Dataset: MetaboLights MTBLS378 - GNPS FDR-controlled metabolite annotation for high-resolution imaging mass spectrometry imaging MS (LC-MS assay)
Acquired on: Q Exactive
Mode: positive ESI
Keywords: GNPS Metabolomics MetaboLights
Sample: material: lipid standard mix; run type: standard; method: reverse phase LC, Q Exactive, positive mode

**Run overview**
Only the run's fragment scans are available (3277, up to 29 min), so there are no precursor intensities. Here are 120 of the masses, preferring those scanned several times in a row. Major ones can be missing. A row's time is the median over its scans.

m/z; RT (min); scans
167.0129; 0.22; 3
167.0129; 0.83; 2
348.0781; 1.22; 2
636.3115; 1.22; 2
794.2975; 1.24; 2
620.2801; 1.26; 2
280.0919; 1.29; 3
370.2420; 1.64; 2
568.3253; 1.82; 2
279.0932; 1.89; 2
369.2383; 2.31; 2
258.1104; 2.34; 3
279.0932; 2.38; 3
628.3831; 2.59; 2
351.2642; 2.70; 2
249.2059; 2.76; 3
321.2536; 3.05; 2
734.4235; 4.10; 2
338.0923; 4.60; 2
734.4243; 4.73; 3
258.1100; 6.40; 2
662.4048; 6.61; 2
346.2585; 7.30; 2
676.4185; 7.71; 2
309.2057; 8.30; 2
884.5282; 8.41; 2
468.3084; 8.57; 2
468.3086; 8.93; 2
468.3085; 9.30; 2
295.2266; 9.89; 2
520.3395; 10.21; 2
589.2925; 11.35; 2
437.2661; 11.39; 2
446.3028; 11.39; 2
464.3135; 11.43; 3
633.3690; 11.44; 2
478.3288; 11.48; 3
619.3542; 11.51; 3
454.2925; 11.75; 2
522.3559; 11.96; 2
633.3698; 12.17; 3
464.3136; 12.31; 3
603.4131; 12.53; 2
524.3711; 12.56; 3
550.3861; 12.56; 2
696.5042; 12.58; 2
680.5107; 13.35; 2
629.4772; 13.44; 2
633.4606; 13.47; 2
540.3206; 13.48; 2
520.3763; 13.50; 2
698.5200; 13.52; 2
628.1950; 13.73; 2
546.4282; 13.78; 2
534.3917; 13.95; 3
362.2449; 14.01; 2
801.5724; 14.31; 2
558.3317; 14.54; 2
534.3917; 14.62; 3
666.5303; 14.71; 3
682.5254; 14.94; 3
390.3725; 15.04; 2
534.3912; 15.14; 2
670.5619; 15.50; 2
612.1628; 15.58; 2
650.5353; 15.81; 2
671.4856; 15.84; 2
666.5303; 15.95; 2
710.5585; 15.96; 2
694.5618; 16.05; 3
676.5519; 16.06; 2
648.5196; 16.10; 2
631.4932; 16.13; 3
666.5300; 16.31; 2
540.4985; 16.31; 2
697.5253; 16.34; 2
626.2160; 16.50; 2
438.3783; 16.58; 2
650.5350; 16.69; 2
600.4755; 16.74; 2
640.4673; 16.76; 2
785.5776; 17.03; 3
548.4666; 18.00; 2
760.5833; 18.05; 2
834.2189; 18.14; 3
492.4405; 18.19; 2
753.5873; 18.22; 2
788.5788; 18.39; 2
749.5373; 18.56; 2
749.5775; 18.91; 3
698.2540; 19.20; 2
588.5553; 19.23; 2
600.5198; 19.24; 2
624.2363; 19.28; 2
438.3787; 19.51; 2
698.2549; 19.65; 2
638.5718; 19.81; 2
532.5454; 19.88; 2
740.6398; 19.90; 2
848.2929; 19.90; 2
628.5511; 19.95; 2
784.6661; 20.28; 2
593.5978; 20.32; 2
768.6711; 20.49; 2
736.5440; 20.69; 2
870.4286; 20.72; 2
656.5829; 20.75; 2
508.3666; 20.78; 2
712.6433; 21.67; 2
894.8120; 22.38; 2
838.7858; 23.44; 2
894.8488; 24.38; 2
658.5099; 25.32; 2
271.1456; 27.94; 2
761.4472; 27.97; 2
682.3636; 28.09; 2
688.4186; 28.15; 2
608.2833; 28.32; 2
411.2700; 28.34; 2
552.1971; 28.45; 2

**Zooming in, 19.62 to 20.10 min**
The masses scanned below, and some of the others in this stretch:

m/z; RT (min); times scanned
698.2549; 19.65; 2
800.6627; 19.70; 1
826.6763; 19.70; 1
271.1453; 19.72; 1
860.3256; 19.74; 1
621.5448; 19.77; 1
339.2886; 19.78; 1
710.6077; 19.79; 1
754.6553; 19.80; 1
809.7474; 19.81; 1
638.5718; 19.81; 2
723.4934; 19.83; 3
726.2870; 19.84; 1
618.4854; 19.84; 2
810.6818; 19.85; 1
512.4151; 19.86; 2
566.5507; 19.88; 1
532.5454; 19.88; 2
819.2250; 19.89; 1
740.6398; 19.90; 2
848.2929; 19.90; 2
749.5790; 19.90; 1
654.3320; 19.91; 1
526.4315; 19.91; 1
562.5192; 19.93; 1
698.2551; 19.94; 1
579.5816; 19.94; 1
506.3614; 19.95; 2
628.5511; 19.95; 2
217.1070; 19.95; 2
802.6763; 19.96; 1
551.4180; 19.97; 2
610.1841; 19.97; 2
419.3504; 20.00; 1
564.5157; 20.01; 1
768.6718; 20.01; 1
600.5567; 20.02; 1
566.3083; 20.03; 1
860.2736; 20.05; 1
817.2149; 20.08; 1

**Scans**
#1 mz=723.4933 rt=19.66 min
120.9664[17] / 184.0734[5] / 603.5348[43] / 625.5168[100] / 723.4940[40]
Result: C39H73NaO8P+; most likely C39H73O8P as [M+Na]+. No structure assigned. Likely class: Glycerophospholipids.
Assigned peaks: 603.5348 C37H72NaO4+; 625.5168 C39H70NaO4+ (H3PO4 lost); 723.4940 precursor

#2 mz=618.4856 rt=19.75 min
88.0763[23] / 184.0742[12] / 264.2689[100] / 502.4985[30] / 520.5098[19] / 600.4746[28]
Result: Probably CerP 34:1;O2, C34H68NO6P, as [M+H]+.
Assigned peaks: 88.0763 C4H10NO+; 264.2689 C18H34N+; 520.5098 C34H66NO2+ (H3PO4 lost); 600.4746 C34H67NO5P+ (H2O lost)

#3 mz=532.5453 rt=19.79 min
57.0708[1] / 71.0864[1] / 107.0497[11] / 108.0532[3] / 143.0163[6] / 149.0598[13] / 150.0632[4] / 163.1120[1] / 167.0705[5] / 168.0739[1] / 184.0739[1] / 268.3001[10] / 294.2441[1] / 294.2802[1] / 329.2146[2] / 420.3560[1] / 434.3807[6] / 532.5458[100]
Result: Small ions: 163.1120 C11H15O+, 107.0497 C7H7O+.

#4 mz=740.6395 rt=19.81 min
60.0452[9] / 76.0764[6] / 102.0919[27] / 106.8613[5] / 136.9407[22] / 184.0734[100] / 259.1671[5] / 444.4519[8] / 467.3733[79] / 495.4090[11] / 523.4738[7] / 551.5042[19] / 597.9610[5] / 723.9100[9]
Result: Small ions: 102.0919 C5H12NO+, 76.0764 C3H10NO+.

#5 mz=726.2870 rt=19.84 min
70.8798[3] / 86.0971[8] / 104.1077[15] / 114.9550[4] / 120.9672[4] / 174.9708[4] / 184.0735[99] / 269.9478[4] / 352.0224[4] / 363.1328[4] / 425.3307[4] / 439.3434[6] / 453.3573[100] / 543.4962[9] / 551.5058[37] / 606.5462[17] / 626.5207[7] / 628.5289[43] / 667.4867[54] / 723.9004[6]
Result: Small ions: 104.1077 C5H14NO+, 86.0971 C5H12N+.

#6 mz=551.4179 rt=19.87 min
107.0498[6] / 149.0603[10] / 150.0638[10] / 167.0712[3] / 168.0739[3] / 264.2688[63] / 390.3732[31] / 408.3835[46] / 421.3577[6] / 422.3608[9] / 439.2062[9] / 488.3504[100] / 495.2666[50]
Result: Best ion formula, uncertain: C28H60N2O6P+.
Assigned peaks: 107.0498 C7H7O+; 149.0603 C9H9O2+; 264.2688 C18H34N+; 390.3732 C26H48NO+; 408.3835 C26H50NO2+; 421.3577 C22H50N2O3P+; 488.3504 C26H51NO5P+

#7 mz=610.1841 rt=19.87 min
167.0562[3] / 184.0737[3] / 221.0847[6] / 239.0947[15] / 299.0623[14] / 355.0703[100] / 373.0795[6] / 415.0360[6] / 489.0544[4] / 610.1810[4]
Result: Reads as siloxane background ion.

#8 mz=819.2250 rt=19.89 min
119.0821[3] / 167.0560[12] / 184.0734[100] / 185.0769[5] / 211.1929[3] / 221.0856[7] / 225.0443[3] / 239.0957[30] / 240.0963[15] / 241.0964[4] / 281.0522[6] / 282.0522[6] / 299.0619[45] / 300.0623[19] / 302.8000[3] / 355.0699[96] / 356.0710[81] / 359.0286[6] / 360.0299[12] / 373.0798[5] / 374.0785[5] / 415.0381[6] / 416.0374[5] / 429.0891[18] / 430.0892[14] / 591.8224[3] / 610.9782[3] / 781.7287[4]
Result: Reads as siloxane background ion.

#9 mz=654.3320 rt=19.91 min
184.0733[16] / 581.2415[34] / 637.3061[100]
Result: Tentatively CC(C)(C)c1ccc(OP2(=O)OCC3(CO2)COP(=O)(Oc2ccc(C(C)(C)C)cc2C(C)(C)C)OC3)c(C(C)(C)C)c1 (C33H50O8P2, [M+NH4]+). This scan alone may not settle the call.
Assigned peaks: 637.3061 C33H51O8P2+ (NH3 lost)
Structure candidates for C33H50O8P2 [M+NH4]+, most likely first: CC(C)(C)c1ccc(OP2(=O)OCC3(CO2)COP(=O)(Oc2ccc(C(C)(C)C)cc2C(C)(C)C)OC3)c(C(C)(C)C)c1 (0.58); none of these (0.42)

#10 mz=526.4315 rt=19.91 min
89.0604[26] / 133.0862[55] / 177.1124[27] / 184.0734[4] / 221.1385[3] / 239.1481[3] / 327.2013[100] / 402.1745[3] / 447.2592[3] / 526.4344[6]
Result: C27H60NO8+; most likely C27H56O8 as [M+NH4]+. No structure assigned. Likely class: Organooxygen compounds.
Assigned peaks: 327.2013 C14H31O8+; 526.4344 precursor

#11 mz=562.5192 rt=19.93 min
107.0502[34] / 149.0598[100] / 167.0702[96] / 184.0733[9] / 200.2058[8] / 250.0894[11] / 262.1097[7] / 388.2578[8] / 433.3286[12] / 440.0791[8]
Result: C36H68NO3+; most likely C36H64O3 as [M+NH4]+. No structure assigned. Likely class: Fatty Acyls.
Assigned peaks: 107.0502 C7H7O+; 149.0598 C9H9O2+; 167.0702 C9H11O3+
Structure candidates for C36H64O3 [M+NH4]+, most likely first: CCCCCCCCCCCCCCCCCCCCCCCCCCCOC(=O)CCc1ccc(O)cc1 (in silico) (0.14); none of these (0.86)

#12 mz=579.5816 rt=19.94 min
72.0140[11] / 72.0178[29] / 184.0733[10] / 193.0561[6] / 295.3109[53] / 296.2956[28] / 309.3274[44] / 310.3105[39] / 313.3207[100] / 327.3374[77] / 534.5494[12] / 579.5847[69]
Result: Ion formula C37H75N2O2+; adduct and structure open. Likely class: Fatty Acyls.
Assigned peaks: 295.3109 C19H39N2+; 296.2956 C19H38NO+; 309.3274 C20H41N2+; 310.3105 C20H40NO+; 327.3374 C20H43N2O+; 579.5847 precursor

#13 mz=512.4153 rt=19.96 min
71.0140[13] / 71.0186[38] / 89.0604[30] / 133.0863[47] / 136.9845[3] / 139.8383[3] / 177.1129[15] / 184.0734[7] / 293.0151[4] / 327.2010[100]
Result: Tentatively Dodecylheptaglycol, CCCCCCCCCCCCOCCOCCOCCOCCOCCOCCOCCO or a related isomer (C26H54O8, [M+NH4]+). Likely class: Organooxygen compounds.
Assigned peaks: 89.0604 C4H9O2+; 133.0863 C6H13O3+; 177.1129 C8H17O4+; 327.2010 C14H31O8+
Structure candidates for C26H54O8 [M+NH4]+, most likely first: Dodecylheptaglycol, CCCCCCCCCCCCOCCOCCOCCOCCOCCOCCOCCO (0.29); none of these (0.71)

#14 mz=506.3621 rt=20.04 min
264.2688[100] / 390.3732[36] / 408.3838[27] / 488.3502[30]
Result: Probably CerP 26:1;O2, C26H52NO6P, as [M+H]+.
Assigned peaks: 264.2688 C18H34N+; 408.3838 C26H50NO2+ (H3PO4 lost); 488.3502 C26H51NO5P+ (H2O lost)

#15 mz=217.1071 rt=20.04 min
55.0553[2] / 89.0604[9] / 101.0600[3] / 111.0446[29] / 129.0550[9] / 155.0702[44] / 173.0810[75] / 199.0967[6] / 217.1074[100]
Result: Tentatively Lactone G (AA-DEG), O=C1CCCCC(=O)OCCOCCO1 (C10H16O5, [M+H]+). This scan alone may not settle the call.
Assigned peaks: 89.0604 C4H9O2+; 101.0600 C5H9O2+; 111.0446 C6H7O2+; 129.0550 C6H9O3+ (C4H8O2 lost); 155.0702 C8H11O3+ (C2H6O2 lost); 173.0810 C8H13O4+ (C2H4O lost); 199.0967 C10H15O4+ (H2O lost); 217.1074 precursor
Structure candidates for C10H16O5 [M+H]+, most likely first: Lactone G (AA-DEG), O=C1CCCCC(=O)OCCOCCO1 (0.58); none of these (0.42)

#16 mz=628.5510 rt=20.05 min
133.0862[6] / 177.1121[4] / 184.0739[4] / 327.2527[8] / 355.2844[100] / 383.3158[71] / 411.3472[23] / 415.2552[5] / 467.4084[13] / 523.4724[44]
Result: triacylglycerol; TG 34:0; C37H70O6; [M+NH4]+. Only the total of carbons and double bonds is known.
Assigned peaks: 327.2527 C19H35O4+; 355.2844 C21H39O4+; 383.3158 C23H43O4+; 411.3472 C25H47O4+; 523.4724 C33H63O4+

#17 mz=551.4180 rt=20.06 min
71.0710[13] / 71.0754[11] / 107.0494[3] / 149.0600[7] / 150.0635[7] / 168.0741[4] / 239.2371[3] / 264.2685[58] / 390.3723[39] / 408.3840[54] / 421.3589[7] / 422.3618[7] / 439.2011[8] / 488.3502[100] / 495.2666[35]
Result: Best ion formula, uncertain: C28H60N2O6P+.
Assigned peaks: 149.0600 C9H9O2+; 264.2685 C18H34N+; 408.3840 C26H50NO2+; 488.3502 C26H51NO5P+

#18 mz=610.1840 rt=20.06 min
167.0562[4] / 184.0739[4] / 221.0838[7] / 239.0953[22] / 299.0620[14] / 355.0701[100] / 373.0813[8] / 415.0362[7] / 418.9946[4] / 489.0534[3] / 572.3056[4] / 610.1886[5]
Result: Reads as siloxane background ion.

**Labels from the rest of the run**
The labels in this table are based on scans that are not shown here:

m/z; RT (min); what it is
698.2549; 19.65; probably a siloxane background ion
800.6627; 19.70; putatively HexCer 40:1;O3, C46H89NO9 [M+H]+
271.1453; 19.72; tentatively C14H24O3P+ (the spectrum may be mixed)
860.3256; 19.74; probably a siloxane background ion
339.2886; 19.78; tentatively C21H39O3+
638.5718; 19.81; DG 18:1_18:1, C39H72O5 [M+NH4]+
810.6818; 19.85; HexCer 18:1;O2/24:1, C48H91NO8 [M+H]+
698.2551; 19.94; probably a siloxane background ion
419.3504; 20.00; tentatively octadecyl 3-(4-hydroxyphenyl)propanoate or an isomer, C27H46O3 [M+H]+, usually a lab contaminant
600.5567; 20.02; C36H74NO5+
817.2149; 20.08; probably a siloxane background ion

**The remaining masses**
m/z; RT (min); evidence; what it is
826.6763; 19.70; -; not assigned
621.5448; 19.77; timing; probably [M+H]+ of the molecule that gives 638.5718 (DG 18:1_18:1)
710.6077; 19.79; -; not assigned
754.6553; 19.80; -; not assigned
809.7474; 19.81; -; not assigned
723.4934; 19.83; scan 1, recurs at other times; probably C39H73O8P [M+Na]+ (perhaps background, or a peak's tail)
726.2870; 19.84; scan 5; not assigned
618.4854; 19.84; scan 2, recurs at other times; likely CerP 34:1;O2, C34H68NO6P [M+H]+ (perhaps background, or a peak's tail)
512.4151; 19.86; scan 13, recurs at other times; tentatively Dodecylheptaglycol or an isomer, C26H54O8 [M+NH4]+, usually a lab contaminant (perhaps background, or a peak's tail)
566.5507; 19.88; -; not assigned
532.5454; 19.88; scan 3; not assigned
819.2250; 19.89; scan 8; probably a siloxane background ion
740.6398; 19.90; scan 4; not assigned
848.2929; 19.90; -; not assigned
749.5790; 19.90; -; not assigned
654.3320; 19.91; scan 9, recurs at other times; tentatively CC(C)(C)c1ccc(OP2(=O)OCC3(CO2)COP(=O)(Oc2ccc(C(C)(C)C)cc2C(C)(C)C)OC3)c(C(C)(C)C)c1, C33H50O8P2 [M+NH4]+, usually a lab contaminant (perhaps background, or a peak's tail)
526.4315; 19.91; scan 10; probably C27H56O8 [M+NH4]+
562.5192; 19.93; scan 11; probably C36H64O3 [M+NH4]+
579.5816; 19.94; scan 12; C37H75N2O2+
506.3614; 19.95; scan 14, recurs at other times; likely CerP 26:1;O2, C26H52NO6P [M+H]+, often an added standard (perhaps background, or a peak's tail)
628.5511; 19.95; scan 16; TG 34:0, C37H70O6 [M+NH4]+
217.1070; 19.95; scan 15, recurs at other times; tentatively Lactone G (AA-DEG), C10H16O5 [M+H]+, usually a lab contaminant (perhaps background, or a peak's tail)
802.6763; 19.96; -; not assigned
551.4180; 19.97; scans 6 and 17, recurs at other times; tentatively C28H60N2O6P+ (perhaps background, or a peak's tail)
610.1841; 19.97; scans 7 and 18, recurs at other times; probably a siloxane background ion (perhaps background, or a peak's tail)
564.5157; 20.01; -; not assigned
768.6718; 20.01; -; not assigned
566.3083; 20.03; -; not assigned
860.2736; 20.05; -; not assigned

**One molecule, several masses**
- At 19.81 min, 2 masses probably come from one molecule, DG 18:1_18:1 (C39H72O5): 638.5718 [M+NH4]+ and 621.5448 [M+H]+.